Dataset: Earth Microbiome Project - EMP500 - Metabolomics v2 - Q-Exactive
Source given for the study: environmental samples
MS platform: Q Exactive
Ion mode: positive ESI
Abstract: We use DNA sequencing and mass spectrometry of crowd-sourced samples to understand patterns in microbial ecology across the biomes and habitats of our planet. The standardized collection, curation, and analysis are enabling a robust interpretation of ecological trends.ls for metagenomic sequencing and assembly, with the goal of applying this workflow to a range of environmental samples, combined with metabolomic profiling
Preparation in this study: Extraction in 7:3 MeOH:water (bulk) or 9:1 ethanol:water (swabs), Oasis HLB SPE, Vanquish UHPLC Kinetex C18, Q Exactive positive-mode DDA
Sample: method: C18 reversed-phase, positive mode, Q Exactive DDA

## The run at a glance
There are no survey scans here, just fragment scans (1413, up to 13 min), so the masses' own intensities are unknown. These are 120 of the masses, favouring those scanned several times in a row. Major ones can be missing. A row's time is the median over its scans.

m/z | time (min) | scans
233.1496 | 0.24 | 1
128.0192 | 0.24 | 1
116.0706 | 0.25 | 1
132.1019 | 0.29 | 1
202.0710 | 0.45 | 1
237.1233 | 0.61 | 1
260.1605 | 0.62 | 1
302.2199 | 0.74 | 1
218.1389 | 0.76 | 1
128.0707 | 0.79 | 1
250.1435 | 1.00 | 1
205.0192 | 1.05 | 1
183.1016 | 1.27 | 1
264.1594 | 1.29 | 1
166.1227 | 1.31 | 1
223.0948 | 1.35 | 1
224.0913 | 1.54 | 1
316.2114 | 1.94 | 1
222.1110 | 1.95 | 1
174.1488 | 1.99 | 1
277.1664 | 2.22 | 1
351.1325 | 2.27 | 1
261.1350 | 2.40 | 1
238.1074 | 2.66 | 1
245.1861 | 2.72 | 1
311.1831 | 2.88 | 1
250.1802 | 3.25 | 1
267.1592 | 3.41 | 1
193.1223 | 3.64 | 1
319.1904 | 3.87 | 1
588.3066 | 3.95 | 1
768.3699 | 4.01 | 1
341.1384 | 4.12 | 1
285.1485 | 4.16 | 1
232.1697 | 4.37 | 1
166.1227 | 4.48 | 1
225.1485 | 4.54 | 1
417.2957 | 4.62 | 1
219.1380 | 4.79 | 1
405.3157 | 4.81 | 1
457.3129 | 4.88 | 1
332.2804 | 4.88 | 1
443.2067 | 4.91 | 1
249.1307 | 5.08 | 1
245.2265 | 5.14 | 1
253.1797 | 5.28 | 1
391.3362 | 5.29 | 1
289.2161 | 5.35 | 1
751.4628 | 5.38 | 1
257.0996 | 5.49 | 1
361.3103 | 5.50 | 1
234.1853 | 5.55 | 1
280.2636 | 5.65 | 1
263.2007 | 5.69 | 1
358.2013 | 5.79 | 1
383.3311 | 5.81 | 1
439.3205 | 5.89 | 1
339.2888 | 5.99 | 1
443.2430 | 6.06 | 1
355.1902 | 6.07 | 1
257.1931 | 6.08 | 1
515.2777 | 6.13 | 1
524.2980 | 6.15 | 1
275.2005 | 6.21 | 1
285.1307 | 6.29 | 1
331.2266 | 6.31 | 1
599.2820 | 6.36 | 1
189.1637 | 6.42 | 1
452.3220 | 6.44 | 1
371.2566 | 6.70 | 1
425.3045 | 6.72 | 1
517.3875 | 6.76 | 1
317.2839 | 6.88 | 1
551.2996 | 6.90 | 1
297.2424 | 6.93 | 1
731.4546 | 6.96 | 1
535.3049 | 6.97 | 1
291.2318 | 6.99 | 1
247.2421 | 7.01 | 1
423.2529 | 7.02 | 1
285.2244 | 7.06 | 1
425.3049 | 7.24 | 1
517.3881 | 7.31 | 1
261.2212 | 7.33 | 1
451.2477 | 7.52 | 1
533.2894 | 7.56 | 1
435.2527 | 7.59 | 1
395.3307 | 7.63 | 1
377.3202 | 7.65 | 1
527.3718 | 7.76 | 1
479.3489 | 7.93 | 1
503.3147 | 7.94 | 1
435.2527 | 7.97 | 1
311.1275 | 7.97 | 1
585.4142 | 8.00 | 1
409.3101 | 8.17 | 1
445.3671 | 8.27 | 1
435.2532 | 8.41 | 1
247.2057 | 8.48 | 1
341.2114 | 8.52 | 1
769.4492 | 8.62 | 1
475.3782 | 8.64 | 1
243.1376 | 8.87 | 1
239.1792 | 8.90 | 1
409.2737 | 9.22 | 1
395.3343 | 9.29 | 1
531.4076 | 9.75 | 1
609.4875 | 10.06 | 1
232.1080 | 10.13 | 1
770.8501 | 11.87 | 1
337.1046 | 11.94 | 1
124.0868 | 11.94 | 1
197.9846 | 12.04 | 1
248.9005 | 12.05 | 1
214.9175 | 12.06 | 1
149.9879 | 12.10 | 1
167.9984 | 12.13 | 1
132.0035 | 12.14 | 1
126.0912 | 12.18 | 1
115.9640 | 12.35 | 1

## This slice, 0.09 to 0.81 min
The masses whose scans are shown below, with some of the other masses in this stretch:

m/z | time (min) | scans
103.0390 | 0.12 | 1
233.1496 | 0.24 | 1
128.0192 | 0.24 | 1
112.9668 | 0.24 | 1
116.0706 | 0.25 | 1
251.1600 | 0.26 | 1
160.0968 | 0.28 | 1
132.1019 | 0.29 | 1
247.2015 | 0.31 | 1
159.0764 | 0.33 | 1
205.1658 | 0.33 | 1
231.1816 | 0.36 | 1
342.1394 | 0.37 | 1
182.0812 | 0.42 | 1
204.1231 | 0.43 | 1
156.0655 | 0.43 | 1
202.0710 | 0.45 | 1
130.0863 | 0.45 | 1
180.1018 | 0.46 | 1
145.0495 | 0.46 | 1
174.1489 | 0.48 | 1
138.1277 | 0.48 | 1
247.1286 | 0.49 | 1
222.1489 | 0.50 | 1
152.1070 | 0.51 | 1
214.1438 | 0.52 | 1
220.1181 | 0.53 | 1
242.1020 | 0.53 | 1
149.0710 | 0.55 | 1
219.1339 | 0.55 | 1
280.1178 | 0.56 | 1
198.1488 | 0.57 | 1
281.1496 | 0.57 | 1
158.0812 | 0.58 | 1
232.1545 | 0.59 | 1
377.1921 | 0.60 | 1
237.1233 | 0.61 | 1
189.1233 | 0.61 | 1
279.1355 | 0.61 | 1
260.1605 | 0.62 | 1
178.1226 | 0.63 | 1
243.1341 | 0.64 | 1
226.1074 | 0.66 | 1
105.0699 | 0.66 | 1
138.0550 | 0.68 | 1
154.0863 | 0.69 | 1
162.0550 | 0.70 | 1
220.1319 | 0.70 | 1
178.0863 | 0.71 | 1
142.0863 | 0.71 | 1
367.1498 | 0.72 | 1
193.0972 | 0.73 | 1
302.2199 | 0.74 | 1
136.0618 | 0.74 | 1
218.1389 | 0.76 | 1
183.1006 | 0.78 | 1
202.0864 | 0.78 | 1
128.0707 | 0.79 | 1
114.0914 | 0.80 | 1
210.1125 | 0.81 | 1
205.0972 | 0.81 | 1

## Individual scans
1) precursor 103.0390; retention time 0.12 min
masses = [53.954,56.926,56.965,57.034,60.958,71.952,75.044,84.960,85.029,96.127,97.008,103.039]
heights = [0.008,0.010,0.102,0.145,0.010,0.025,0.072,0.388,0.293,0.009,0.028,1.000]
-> Likely formula C4H6O3 ([M+H]+, ion C4H7O3+). Estimated probability 0.98.
Fragment ions: m/z 103.039 precursor; m/z 85.029 C4H5O2+ (H2O lost); m/z 75.044 C3H7O2+ (CO lost); m/z 57.034 C3H5O+ (CH2O2 lost)
Possible structures for C4H6O3 [M+H]+ (probability): Acetoacetic acid, CC(=O)CC(=O)O 7%; O=C1CC(O)CO1 6%; 3,4-dihydroxybut-3-en-2-one, CC(=O)C(O)=CO 5%; not listed 82%

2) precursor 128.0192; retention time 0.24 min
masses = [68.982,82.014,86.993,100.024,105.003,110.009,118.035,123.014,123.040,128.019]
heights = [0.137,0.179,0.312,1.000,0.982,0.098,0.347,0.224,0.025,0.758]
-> Probably not a sample metabolite as such: magnesium adduct ion, MgC3H6NO3+. Estimated probability 0.73.

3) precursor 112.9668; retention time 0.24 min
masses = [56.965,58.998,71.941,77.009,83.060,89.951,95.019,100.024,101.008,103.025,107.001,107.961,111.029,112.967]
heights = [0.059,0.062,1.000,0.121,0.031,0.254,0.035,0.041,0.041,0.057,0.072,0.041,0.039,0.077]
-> Likely inorganic or metal-containing ion. Estimated probability 0.80.

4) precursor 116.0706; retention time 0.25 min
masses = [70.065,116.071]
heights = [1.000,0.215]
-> Likely Proline, O=C(O)C1CCCN1 (C5H9NO2, [M+H]+). Estimated probability 0.89. Class: Carboxylic acids and derivatives.
Fragment ions: m/z 116.071 precursor; m/z 70.065 C4H8N+ pyrrolinium (proline/pyrrolidine immonium)
Possible structures for C5H9NO2 [M+H]+ (probability): Proline, O=C(O)C1CCCN1 89%; not listed 11%

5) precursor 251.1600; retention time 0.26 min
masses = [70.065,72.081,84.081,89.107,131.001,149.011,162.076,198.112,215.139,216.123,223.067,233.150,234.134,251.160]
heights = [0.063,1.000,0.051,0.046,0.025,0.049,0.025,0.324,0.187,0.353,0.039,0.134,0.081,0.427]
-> Likely formula C10H22N2O5 ([M+H]+, ion C10H23N2O5+). Estimated probability 0.99. Class: Organooxygen compounds.
Fragment ions: m/z 251.160 precursor; m/z 234.134 C10H20NO5+ (NH3 lost); m/z 233.150 C10H21N2O4+ (H2O lost); m/z 216.123 C10H18NO4+ (H2O + NH3 lost); m/z 215.139 C10H19N2O3+ (2 H2O lost); m/z 198.112 C10H16NO3+ (2 H2O + NH3 lost); m/z 89.107 C4H13N2+; m/z 84.081 C5H10N+; m/z 72.081 C4H10N+; m/z 70.065 C4H8N+
Possible structures for C10H22N2O5 [M+H]+ (probability): NCCCCNCC(=O)C(O)C(O)C(O)CO (in silico) 5%; NCCCCNC1C(O)OC(CO)C(O)C1O (in silico) 4%; NCCCCNCC1(O)OC(CO)C(O)C1O (in silico) 4%; NCCCCNC(C=O)C(O)C(O)C(O)CO (in silico) 3%; not listed 84%

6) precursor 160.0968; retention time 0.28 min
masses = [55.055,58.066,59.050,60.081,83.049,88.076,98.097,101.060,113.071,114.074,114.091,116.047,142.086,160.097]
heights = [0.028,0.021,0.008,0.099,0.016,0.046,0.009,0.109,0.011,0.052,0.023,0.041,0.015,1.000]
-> [M+H]+ of C7H13NO3; best candidate, uncertain: C2:0 N-Acyl 5-aminovaleric acid, CC(=O)NCCCCC(=O)O. Estimated probability 0.53. Class: Fatty Acyls.
Fragment ions: m/z 160.097 precursor; m/z 142.086 C7H12NO2+ (H2O lost); m/z 114.091 C6H12NO+ (CH2O2 lost); m/z 101.060 C5H9O2+ (C2H5NO lost); m/z 98.097 C6H12N+ (CH2O3 lost); m/z 88.076 C4H10NO+ (C3H4O2 lost); m/z 83.049 C5H7O+ (C2H7NO2 lost); m/z 60.081 C3H10N+; m/z 59.050 C3H7O+; m/z 58.066 C3H8N+; m/z 55.055 C4H7+
Possible structures for C7H13NO3 [M+H]+ (probability): C2:0 N-Acyl 5-aminovaleric acid, CC(=O)NCCCCC(=O)O 53%; not listed 47%

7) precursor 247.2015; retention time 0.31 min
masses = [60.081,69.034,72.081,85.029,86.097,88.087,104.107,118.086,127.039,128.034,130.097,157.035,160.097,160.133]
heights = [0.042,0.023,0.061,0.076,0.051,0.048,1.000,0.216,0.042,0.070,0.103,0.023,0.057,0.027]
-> Tentative composition C12H27N2O3+. Estimated probability 0.70.
Fragment ions: m/z 160.097 C7H14NO3+ (C5H13N lost); m/z 127.039 C6H7O3+; m/z 118.086 C5H12NO2+; m/z 104.107 C5H14NO+; m/z 86.097 C5H12N+; m/z 85.029 C4H5O2+; m/z 72.081 C4H10N+; m/z 60.081 C3H10N+

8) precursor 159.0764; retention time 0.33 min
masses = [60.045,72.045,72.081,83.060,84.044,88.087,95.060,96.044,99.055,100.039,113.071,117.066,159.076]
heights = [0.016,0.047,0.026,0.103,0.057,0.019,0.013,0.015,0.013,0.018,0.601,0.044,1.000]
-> [M+H]+, C6H10N2O3, CC1=NC(C(=O)O)C(O)CN1, 5-hydroxyectoine [level 2]. Class: Organic acids and derivatives > Carboxylic acids and derivatives.
Fragment ions: m/z 159.076 precursor; m/z 117.066 C4H9N2O2+ (C2H2O lost); m/z 113.071 C5H9N2O+ (CH2O2 lost); m/z 100.039 C4H6NO2+ (C2H5NO lost); m/z 99.055 C4H7N2O+ (C2H4O2 lost); m/z 96.044 C5H6NO+ (CH5NO2 lost); m/z 95.060 C5H7N2+ (CH2O2 + H2O lost); m/z 84.044 C4H6NO+ (C2H5NO2 lost); m/z 83.060 C4H7N2+ (C2H4O3 lost); m/z 72.045 C3H6NO+ (C3H5NO2 lost); m/z 60.045 C2H6NO+ (C4H5NO2 lost)

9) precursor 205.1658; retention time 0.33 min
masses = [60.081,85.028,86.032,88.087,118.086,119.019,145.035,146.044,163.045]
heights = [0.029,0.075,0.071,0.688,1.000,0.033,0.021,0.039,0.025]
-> Tentative composition C8H21N4O2+. Another ion of the same compound would help confirm this. Estimated probability 0.66.
Fragment ions: m/z 118.086 C5H12NO2+ (C3H9N3 lost); m/z 88.087 C3H10N3+; m/z 85.028 C4H5O2+

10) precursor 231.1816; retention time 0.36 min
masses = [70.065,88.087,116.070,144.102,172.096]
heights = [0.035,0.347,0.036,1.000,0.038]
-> Likely formula C10H22N4O2 ([M+H]+, ion C10H23N4O2+). Estimated probability 0.75. Class: Carboxylic acids and derivatives.
Fragment ions: m/z 144.102 C7H14NO2+ (C3H9N3 lost); m/z 88.087 C3H10N3+
Possible structures for C10H22N4O2 [M+H]+ (probability): CCOC(=O)C(N)CCCNC(=NC)NC (in silico) 10%; CCOC(=O)C(N)CCCN(C)C(N)=NC (in silico) 4%; CCCOC(=O)C(N)CCN=C(N)N(C)C 3%; not listed 83%

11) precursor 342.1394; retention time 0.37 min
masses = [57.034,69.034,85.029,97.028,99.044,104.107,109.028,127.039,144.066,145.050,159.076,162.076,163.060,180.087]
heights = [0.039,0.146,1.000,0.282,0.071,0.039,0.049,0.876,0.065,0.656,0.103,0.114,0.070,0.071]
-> Likely formula C12H20O10 ([M+NH4]+, ion C12H24NO10+). Estimated probability 0.97.
Fragment ions: m/z 180.087 C6H14NO5+; m/z 163.060 C6H11O5+; m/z 162.076 C6H12NO4+; m/z 145.050 C6H9O4+; m/z 127.039 C6H7O3+; m/z 109.028 C6H5O2+; m/z 99.044 C5H7O2+; m/z 97.028 C5H5O2+; m/z 85.029 C4H5O2+; m/z 69.034 C4H5O+
Possible structures for C12H20O10 [M+NH4]+ (probability): bis-fructose 2',1:2,1'-dianhydride, OCC1OC2(COC3(CO2)OC(CO)C(O)C3O)C(O)C1O 11%; OCC1OC(O)C(O)C(O)C1OC1OC2COC(C2O)C1O 10%; OCC1OC2OCC3(OCC(O)C(O)C3O)OC2C(O)C1O 10%; OCC1OC2OC3C(OC(CO)C(O)C3O)OC2C(O)C1O 10%; OCC1OC2OCC3(OC(CO)C(O)C3O)OC2C(O)C1O 9%; not listed 50%

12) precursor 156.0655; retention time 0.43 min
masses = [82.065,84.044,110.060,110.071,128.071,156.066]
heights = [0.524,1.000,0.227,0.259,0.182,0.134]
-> Ion formula C7H10NO3+; adduct and structure open. Estimated probability 0.99.
Fragment ions: m/z 156.066 precursor; m/z 128.071 C6H10NO2+ (CO lost); m/z 110.060 C6H8NO+ (CH2O2 lost); m/z 84.044 C4H6NO+ (C3H4O2 lost); m/z 82.065 C5H8N+ (C2H2O3 lost)

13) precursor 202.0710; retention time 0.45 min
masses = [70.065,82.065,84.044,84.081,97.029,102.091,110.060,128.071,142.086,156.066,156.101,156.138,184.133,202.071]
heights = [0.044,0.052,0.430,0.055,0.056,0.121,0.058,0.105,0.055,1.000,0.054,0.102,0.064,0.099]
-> Likely formula C8H11NO5 ([M+H]+, ion C8H12NO5+). Estimated probability 0.85. Class: Carboxylic acids and derivatives.
Fragment ions: m/z 202.071 precursor; m/z 156.066 C7H10NO3+ (CH2O2 lost); m/z 128.071 C6H10NO2+ (C2H2O3 lost); m/z 110.060 C6H8NO+ (C2H4O4 lost); m/z 102.091 C5H12NO+ (C3O4 lost); m/z 97.029 C5H5O2+; m/z 84.081 C5H10N+; m/z 84.044 C4H6NO+; m/z 82.065 C5H8N+; m/z 70.065 C4H8N+
Possible structures for C8H11NO5 [M+H]+ (probability): 1-(1-carboxyethyl)-5-oxopyrrolidine-2-carboxylic acid, CC(C(=O)O)N1C(=O)CCC1C(=O)O 43%; 1-(2-carboxyethyl)-5-oxopyrrolidine-2-carboxylic acid, O=C(O)CCN1C(=O)CCC1C(=O)O 5%; not listed 52%

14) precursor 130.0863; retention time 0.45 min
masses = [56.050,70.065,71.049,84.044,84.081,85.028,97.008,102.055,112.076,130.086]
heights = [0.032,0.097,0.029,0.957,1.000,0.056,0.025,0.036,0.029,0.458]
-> [M+H]+ of C6H11NO2; best candidate, uncertain: Pipecolic acid, O=C(O)C1CCCCN1. Estimated probability 0.70. Class: Carboxylic acids and derivatives.
Fragment ions: m/z 130.086 precursor; m/z 85.028 C4H5O2+ (C2H7N lost); m/z 84.081 C5H10N+ (CH2O2 lost); m/z 84.044 C4H6NO+ (C2H6O lost); m/z 70.065 C4H8N+ (C2H4O2 lost)
Possible structures for C6H11NO2 [M+H]+ (probability): Pipecolic acid, O=C(O)C1CCCCN1 70%; not listed 30%

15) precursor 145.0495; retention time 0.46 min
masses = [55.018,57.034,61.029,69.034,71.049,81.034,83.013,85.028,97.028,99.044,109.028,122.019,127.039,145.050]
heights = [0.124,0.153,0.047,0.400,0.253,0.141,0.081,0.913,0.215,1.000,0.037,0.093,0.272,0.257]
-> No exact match. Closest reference: Monomethyl glutaric acid, COC(=O)CCCC(=O)O ([M+H-H2O]+ 129.0546), shifted by +15.9949 (+O). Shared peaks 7, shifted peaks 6. Ion formula C6H9O4+. Suggests an extra oxygen (hydroxylated or oxidized form). The link is tentative.
Fragment ions: m/z 145.050 precursor; m/z 127.039 C6H7O3+ (H2O lost); m/z 99.044 C5H7O2+ (CH2O2 lost); m/z 97.028 C5H5O2+ (CH4O2 lost); m/z 85.028 C4H5O2+ (C2H4O2 lost); m/z 81.034 C5H5O+ (CH2O2 + H2O lost); m/z 71.049 C4H7O+ (C2H2O3 lost); m/z 69.034 C4H5O+ (C2H4O3 lost); m/z 61.029 C2H5O2+ (C4H4O2 lost); m/z 57.034 C3H5O+ (C3H4O3 lost); m/z 55.018 C3H3O+ (C3H6O3 lost)

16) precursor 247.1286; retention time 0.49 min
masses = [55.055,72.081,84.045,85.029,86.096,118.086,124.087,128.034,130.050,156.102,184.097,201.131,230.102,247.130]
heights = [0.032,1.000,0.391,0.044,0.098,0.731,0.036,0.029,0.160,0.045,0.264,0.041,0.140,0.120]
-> [M+H]+ of C10H18N2O5; best candidate, uncertain: gamma-glutamylvaline, CC(C)C(NC(=O)CCC(N)C(=O)O)C(=O)O. Estimated probability 0.70. Class: Carboxylic acids and derivatives.
Fragment ions: m/z 247.130 precursor; m/z 230.102 C10H16NO5+ (NH3 lost); m/z 184.097 C9H14NO3+ (CH5NO2 lost); m/z 156.102 C8H14NO2+ (C2H5NO3 lost); m/z 130.050 C5H8NO3+; m/z 118.086 C5H12NO2+; m/z 86.096 C5H12N+; m/z 85.029 C4H5O2+; m/z 84.045 C4H6NO+; m/z 72.081 C4H10N+
Possible structures for C10H18N2O5 [M+H]+ (probability): gamma-glutamylvaline, CC(C)C(NC(=O)CCC(N)C(=O)O)C(=O)O 70%; 2-amino-5-[[(1S)-1-carboxybutyl]amino]-5-oxopentanoic acid, CCCC(NC(=O)CCC(N)C(=O)O)C(=O)O 4%; not listed 26%

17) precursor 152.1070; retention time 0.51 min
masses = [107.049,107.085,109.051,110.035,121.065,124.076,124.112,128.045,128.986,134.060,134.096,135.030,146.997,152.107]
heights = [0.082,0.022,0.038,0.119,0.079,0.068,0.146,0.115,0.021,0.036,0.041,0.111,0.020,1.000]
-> Tentative composition C9H14NO+. This scan alone may not settle the call.

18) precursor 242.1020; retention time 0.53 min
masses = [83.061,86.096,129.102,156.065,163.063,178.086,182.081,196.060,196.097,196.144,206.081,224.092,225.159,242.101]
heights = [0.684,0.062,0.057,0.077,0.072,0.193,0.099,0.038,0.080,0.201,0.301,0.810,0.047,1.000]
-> Tentative composition C11H16NO5+. Estimated probability 0.80.
Fragment ions: m/z 242.101 precursor; m/z 224.092 C11H14NO4+ (H2O lost); m/z 206.081 C11H12NO3+ (2 H2O lost); m/z 196.097 C10H14NO3+ (CH2O2 lost); m/z 196.060 C9H10NO4+ (C2H6O lost); m/z 182.081 C9H12NO3+ (C2H4O2 lost); m/z 178.086 C10H12NO2+ (CH2O2 + H2O lost); m/z 156.065 C7H10NO3+ (C4H6O2 lost); m/z 86.096 C5H12N+

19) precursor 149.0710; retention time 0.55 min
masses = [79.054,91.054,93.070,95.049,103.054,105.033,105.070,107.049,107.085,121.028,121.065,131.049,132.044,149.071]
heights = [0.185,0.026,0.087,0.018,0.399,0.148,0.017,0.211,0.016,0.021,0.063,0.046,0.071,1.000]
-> Ion formula C8H9N2O+; adduct and structure open. Estimated probability 0.97.
Fragment ions: m/z 149.071 precursor; m/z 132.044 C8H6NO+ (NH3 lost); m/z 107.049 C7H7O+ (CH2N2 lost); m/z 105.033 C7H5O+ (CH4N2 lost); m/z 95.049 C6H7O+ (C2H2N2 lost); m/z 93.070 C7H9+ (CN2O lost); m/z 91.054 C7H7+ (CH2N2O lost); m/z 79.054 C6H7+ (C2H2N2O lost)

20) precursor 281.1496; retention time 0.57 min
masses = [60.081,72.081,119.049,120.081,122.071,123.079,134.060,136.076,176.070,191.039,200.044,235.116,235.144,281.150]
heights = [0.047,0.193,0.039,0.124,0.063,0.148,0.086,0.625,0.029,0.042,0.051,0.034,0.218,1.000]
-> [M+H]+ of C14H20N2O4. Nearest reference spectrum Tyrosyl-Valine, N(C(=O)C(N)Cc1ccc(O)cc1)C(C(=O)O)C(C)C; the fit is partial, so an isomer is as likely. Belongs to Organic acids and derivatives > Carboxylic acids and derivatives.
Fragment ions: m/z 281.150 precursor; m/z 235.144 C13H19N2O2+ (CH2O2 lost); m/z 136.076 C8H10NO+; m/z 119.049 C8H7O+; m/z 72.081 C4H10N+

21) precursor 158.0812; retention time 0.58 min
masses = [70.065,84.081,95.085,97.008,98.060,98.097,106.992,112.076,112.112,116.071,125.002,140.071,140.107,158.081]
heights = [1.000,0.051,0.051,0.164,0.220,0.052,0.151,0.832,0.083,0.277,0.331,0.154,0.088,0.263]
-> Likely N-acetylproline, CC(=O)N1CCCC1C(=O)O (C7H11NO3, [M+H]+). Estimated probability 0.77. Class: Carboxylic acids and derivatives.
Fragment ions: m/z 158.081 precursor; m/z 140.071 C7H10NO2+ (H2O lost); m/z 116.071 C5H10NO2+ (C2H2O lost); m/z 112.076 C6H10NO+ (CH2O2 lost); m/z 98.060 C5H8NO+ (C2H4O2 lost); m/z 84.081 C5H10N+ (C2H2O3 lost); m/z 70.065 C4H8N+ pyrrolinium (proline/pyrrolidine immonium)
Possible structures for C7H11NO3 [M+H]+ (probability): N-acetylproline, CC(=O)N1CCCC1C(=O)O 77%; 2-acetamidopent-4-enoic acid, C=CCC(NC(C)=O)C(=O)O 3%; not listed 20%

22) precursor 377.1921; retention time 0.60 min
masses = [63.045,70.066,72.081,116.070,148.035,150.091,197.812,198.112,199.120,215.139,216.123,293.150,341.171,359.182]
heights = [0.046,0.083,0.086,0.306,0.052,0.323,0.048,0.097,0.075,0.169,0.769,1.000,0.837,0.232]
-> Likely formula C16H28N2O8 ([M+H]+, ion C16H29N2O8+). Estimated probability 0.90. Class: Carboxylic acids and derivatives.
Fragment ions: m/z 359.182 C16H27N2O7+ (H2O lost); m/z 341.171 C16H25N2O6+ (2 H2O lost); m/z 293.150 C15H21N2O4+; m/z 216.123 C10H18NO4+; m/z 215.139 C10H19N2O3+; m/z 198.112 C10H16NO3+; m/z 150.091 C9H12NO+; m/z 116.070 C5H10NO2+; m/z 72.081 C4H10N+; m/z 70.066 C4H8N+
Possible structures for C16H28N2O8 [M+H]+ (probability): CC(C)C(NCC(=O)C(O)C(O)C(O)CO)C(=O)N1CCCC1C(=O)O (in silico) 9%; CC(C)C(NCC1(O)OC(CO)C(O)C1O)C(=O)N1CCCC1C(=O)O (in silico) 5%; not listed 86%

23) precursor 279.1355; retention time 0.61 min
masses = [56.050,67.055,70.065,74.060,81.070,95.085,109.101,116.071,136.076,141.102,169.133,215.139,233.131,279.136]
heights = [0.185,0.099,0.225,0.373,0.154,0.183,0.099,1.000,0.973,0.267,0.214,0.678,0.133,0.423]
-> By mass alone: 169.133 C9H17N2O+, 141.102 C7H13N2O+, 136.076 C8H10NO+, 116.071 C5H10NO2+, 109.101 C8H13+, 95.085 C7H11+, 81.070 C6H9+, 74.060 C3H8NO+, 70.065 C4H8N+, 67.055 C5H7+, 56.050 C3H6N+. Often a marker: 136.076 (tyrosine immonium), 70.065 (proline immonium); isomers are possible. No confident formula. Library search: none.

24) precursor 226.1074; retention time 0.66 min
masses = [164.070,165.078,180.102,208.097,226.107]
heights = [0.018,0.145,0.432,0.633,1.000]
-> Likely formula C11H15NO4 ([M+H]+, ion C11H16NO4+). Estimated probability 0.90.
Fragment ions: m/z 226.107 precursor; m/z 208.097 C11H14NO3+ (H2O lost); m/z 180.102 C10H14NO2+ (CH2O2 lost); m/z 165.078 C9H11NO2+•
Possible structures for C11H15NO4 [M+H]+ (probability): CC12C(=O)N(CCO)C(=O)C1C1CCC2O1 14%; not listed 86%

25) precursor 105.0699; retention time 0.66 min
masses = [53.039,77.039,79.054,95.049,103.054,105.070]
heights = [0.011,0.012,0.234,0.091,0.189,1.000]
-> Ion formula C8H9+; adduct and structure open.

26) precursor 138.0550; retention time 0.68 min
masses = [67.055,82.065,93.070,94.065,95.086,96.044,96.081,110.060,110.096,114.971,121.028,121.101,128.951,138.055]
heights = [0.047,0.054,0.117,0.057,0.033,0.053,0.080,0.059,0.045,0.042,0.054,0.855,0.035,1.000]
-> Ion formula C7H8NO2+; adduct and structure open.

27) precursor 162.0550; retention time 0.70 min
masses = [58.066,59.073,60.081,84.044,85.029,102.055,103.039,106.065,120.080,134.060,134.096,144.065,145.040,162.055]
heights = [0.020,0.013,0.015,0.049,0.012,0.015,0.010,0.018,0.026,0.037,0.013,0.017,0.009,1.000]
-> Likely formula C9H7NO2 ([M+H]+, ion C9H8NO2+).

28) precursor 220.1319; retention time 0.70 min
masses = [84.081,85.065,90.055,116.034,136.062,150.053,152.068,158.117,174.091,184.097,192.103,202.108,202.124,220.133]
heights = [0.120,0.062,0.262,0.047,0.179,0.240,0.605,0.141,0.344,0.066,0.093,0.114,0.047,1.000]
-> Mass differences fit C2H6O to 174.091, C5H8 to 152.068. By mass alone: 158.117 C8H16NO2+, 136.062 C5H6N5+, 90.055 C3H8NO2+, 85.065 C5H9O+, 84.081 C5H10N+. Often a marker: 136.062 (protonated adenine), 84.081 (lysine or pipecolate immonium); isomers are possible. No confident formula. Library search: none.

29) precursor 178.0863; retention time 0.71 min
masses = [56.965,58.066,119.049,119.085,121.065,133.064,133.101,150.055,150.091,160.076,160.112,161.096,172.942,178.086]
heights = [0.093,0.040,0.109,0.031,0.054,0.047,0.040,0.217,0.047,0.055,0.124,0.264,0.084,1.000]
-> Likely formula C10H11NO2 ([M+H]+, ion C10H12NO2+). Estimated probability 0.81.
Fragment ions: m/z 178.086 precursor; m/z 160.076 C10H10NO+ (H2O lost); m/z 150.091 C9H12NO+ (CO lost); m/z 150.055 C8H8NO2+ (C2H4 lost); m/z 133.064 C9H9O+ (CH3NO lost); m/z 121.065 C8H9O+ (C2H3NO lost); m/z 119.085 C9H11+ (CHNO2 lost); m/z 119.049 C8H7O+ (C2H5NO lost); m/z 58.066 C3H8N+

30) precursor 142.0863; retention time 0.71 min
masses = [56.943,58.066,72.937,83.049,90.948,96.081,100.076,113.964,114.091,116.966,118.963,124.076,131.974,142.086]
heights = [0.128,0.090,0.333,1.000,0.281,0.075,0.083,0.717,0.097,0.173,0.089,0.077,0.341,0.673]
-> Ion formula C7H12NO2+; adduct and structure open.

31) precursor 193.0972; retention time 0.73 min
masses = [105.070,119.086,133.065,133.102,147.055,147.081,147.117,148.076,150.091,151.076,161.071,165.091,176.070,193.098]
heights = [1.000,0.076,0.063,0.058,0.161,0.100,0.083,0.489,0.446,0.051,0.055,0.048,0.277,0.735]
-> Ion formula C10H13N2O2+; adduct and structure open. Estimated probability 0.97.
Fragment ions: m/z 193.098 precursor; m/z 176.070 C10H10NO2+ (NH3 lost); m/z 161.071 C9H9N2O+ (CH4O lost); m/z 151.076 C9H11O2+ (CH2N2 lost); m/z 150.091 C9H12NO+ (HNCO lost); m/z 148.076 C9H10NO+ (CH3NO lost); m/z 147.055 C8H7N2O+ (C2H6O lost); m/z 133.065 C9H9O+ (CH4N2O lost); m/z 119.086 C9H11+ (CH2N2O2 lost); m/z 105.070 C8H9+ (C2H4N2O2 lost)
Possible structures for C10H12N2O2 [M+H]+ (probability): N-carbamoyl-2-(4-methylphenyl)acetamide, Cc1ccc(CC(=O)NC(N)=O)cc1 36%; N-carbamoyl-2-(3-methylphenyl)acetamide, Cc1cccc(CC(=O)NC(N)=O)c1 6%; not listed 58%

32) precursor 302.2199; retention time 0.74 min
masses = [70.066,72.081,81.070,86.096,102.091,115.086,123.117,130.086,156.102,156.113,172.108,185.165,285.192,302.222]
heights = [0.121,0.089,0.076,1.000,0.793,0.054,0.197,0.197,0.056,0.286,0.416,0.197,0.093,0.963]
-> By mass alone: 172.108 C7H14N3O2+, 156.113 C7H14N3O+, 123.117 C9H15+, 115.086 C5H11N2O+, 102.091 C5H12NO+, 86.096 C5H12N+, 81.070 C6H9+, 72.081 C4H10N+, 70.066 C4H8N+. Often a marker: 86.096 (leucine or isoleucine immonium); isomers are possible. No confident formula. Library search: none.

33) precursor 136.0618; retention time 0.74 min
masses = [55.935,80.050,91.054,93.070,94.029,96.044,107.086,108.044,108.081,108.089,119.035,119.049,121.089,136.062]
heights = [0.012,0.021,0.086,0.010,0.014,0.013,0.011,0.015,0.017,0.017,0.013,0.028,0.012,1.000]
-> Tentative composition C5H6N5+.

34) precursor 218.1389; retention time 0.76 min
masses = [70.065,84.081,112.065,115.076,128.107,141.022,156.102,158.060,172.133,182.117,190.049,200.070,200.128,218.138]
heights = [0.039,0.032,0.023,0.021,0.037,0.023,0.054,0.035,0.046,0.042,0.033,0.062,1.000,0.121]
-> Ion formula C10H20NO4+; adduct and structure open. Estimated probability 1.00.
Fragment ions: m/z 218.138 precursor; m/z 200.128 C10H18NO3+ (H2O lost); m/z 182.117 C10H16NO2+ (2 H2O lost); m/z 172.133 C9H18NO2+ (CH2O2 lost); m/z 156.102 C8H14NO2+ (C2H6O2 lost)

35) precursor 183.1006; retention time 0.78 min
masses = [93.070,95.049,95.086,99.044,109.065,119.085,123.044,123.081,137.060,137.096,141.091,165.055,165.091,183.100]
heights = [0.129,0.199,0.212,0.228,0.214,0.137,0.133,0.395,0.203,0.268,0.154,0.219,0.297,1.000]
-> Mass differences fit H2O to 165.091, C2H2O to 141.091, CH2O2 to 137.096, C2H4O2 to 123.081. By mass alone: 141.091 C8H13O2+, 137.096 C9H13O+, 137.060 C8H9O2+, 123.081 C8H11O+, 123.044 C7H7O2+, 119.085 C9H11+, 109.065 C7H9O+, 99.044 C5H7O2+, 95.086 C7H11+, 95.049 C6H7O+, 93.070 C7H9+. No confident formula. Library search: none.

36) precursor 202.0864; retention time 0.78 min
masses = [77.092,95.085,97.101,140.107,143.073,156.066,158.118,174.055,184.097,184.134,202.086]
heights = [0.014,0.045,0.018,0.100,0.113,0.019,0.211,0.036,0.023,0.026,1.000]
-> Ion formula C12H12NO2+; adduct and structure open. This scan alone may not settle the call.

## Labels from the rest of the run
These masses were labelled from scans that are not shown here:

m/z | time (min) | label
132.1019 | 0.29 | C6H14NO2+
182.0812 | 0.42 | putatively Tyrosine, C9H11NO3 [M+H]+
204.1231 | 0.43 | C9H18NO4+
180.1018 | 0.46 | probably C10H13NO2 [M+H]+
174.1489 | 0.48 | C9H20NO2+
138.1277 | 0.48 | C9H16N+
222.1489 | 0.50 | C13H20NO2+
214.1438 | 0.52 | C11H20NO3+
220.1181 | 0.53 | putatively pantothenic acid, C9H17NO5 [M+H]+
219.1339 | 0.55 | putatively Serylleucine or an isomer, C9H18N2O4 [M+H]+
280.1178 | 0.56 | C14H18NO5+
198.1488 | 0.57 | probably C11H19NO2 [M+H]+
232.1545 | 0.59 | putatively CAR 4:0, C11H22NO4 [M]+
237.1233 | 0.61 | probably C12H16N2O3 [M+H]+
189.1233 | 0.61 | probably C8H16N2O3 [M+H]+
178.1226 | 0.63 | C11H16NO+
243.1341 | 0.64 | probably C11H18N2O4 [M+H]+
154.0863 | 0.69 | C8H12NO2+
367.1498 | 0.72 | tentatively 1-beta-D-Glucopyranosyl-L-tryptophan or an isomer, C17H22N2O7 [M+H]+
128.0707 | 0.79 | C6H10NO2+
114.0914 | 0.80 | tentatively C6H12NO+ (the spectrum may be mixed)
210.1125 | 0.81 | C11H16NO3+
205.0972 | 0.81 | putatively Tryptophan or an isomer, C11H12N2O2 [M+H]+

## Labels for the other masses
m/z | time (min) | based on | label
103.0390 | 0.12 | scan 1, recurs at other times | probably C4H6O3 [M+H]+ (perhaps background, or a peak's tail)
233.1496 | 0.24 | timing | probably [M+H-H2O]+ of the molecule that gives 251.1600 (C10H22N2O5)
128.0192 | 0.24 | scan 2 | probably a magnesium adduct ion
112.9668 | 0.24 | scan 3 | probably an inorganic or metal-containing ion
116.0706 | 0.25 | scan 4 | likely Proline, C5H9NO2 [M+H]+
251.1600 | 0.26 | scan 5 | probably C10H22N2O5 [M+H]+
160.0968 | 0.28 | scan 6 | tentatively C2:0 N-Acyl 5-aminovaleric acid, C7H13NO3 [M+H]+
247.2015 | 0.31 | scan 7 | tentatively C12H27N2O3+
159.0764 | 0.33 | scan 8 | putatively 5-hydroxyectoine, C6H10N2O3 [M+H]+
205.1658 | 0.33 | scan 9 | tentatively C8H21N4O2+
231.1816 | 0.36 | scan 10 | probably C10H22N4O2 [M+H]+
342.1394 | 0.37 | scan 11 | probably C12H20O10 [M+NH4]+
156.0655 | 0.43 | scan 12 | C7H10NO3+
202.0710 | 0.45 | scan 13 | probably C8H11NO5 [M+H]+
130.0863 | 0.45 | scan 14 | tentatively Pipecolic acid, C6H11NO2 [M+H]+
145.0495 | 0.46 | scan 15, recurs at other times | C6H9O4+ (perhaps background, or a peak's tail)
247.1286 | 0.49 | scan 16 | tentatively gamma-glutamylvaline, C10H18N2O5 [M+H]+
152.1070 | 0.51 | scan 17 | tentatively C9H14NO+
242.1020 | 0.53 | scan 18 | tentatively C11H16NO5+
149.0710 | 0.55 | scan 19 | C8H9N2O+
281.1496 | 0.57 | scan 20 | tentatively Tyrosyl-Valine or an isomer, C14H20N2O4 [M+H]+
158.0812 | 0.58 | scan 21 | likely N-acetylproline, C7H11NO3 [M+H]+
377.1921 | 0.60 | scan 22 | probably C16H28N2O8 [M+H]+
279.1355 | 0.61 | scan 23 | no label
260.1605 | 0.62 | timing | probably [M+NH4]+ of the molecule that gives 243.1341 (C11H18N2O4)
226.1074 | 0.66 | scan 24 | probably C11H15NO4 [M+H]+
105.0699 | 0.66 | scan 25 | probably C8H9+
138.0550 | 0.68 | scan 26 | probably C7H8NO2+
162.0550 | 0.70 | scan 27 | probably C9H7NO2 [M+H]+
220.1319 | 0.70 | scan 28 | no label
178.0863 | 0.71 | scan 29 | probably C10H11NO2 [M+H]+
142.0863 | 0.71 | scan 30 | probably C7H12NO2+
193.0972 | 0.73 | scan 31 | C10H13N2O2+
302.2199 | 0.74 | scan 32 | no label
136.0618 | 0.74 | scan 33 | tentatively C5H6N5+
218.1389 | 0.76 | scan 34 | C10H20NO4+
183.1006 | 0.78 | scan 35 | no label
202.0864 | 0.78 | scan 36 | probably C12H12NO2+

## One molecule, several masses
- At 0.26 min, 2 masses probably come from one molecule, C10H22N2O5: 251.1600 [M+H]+ and 233.1496 [M+H-H2O]+.
- At 0.64 min, 2 masses probably come from one molecule, C11H18N2O4: 243.1341 [M+H]+ and 260.1605 [M+NH4]+.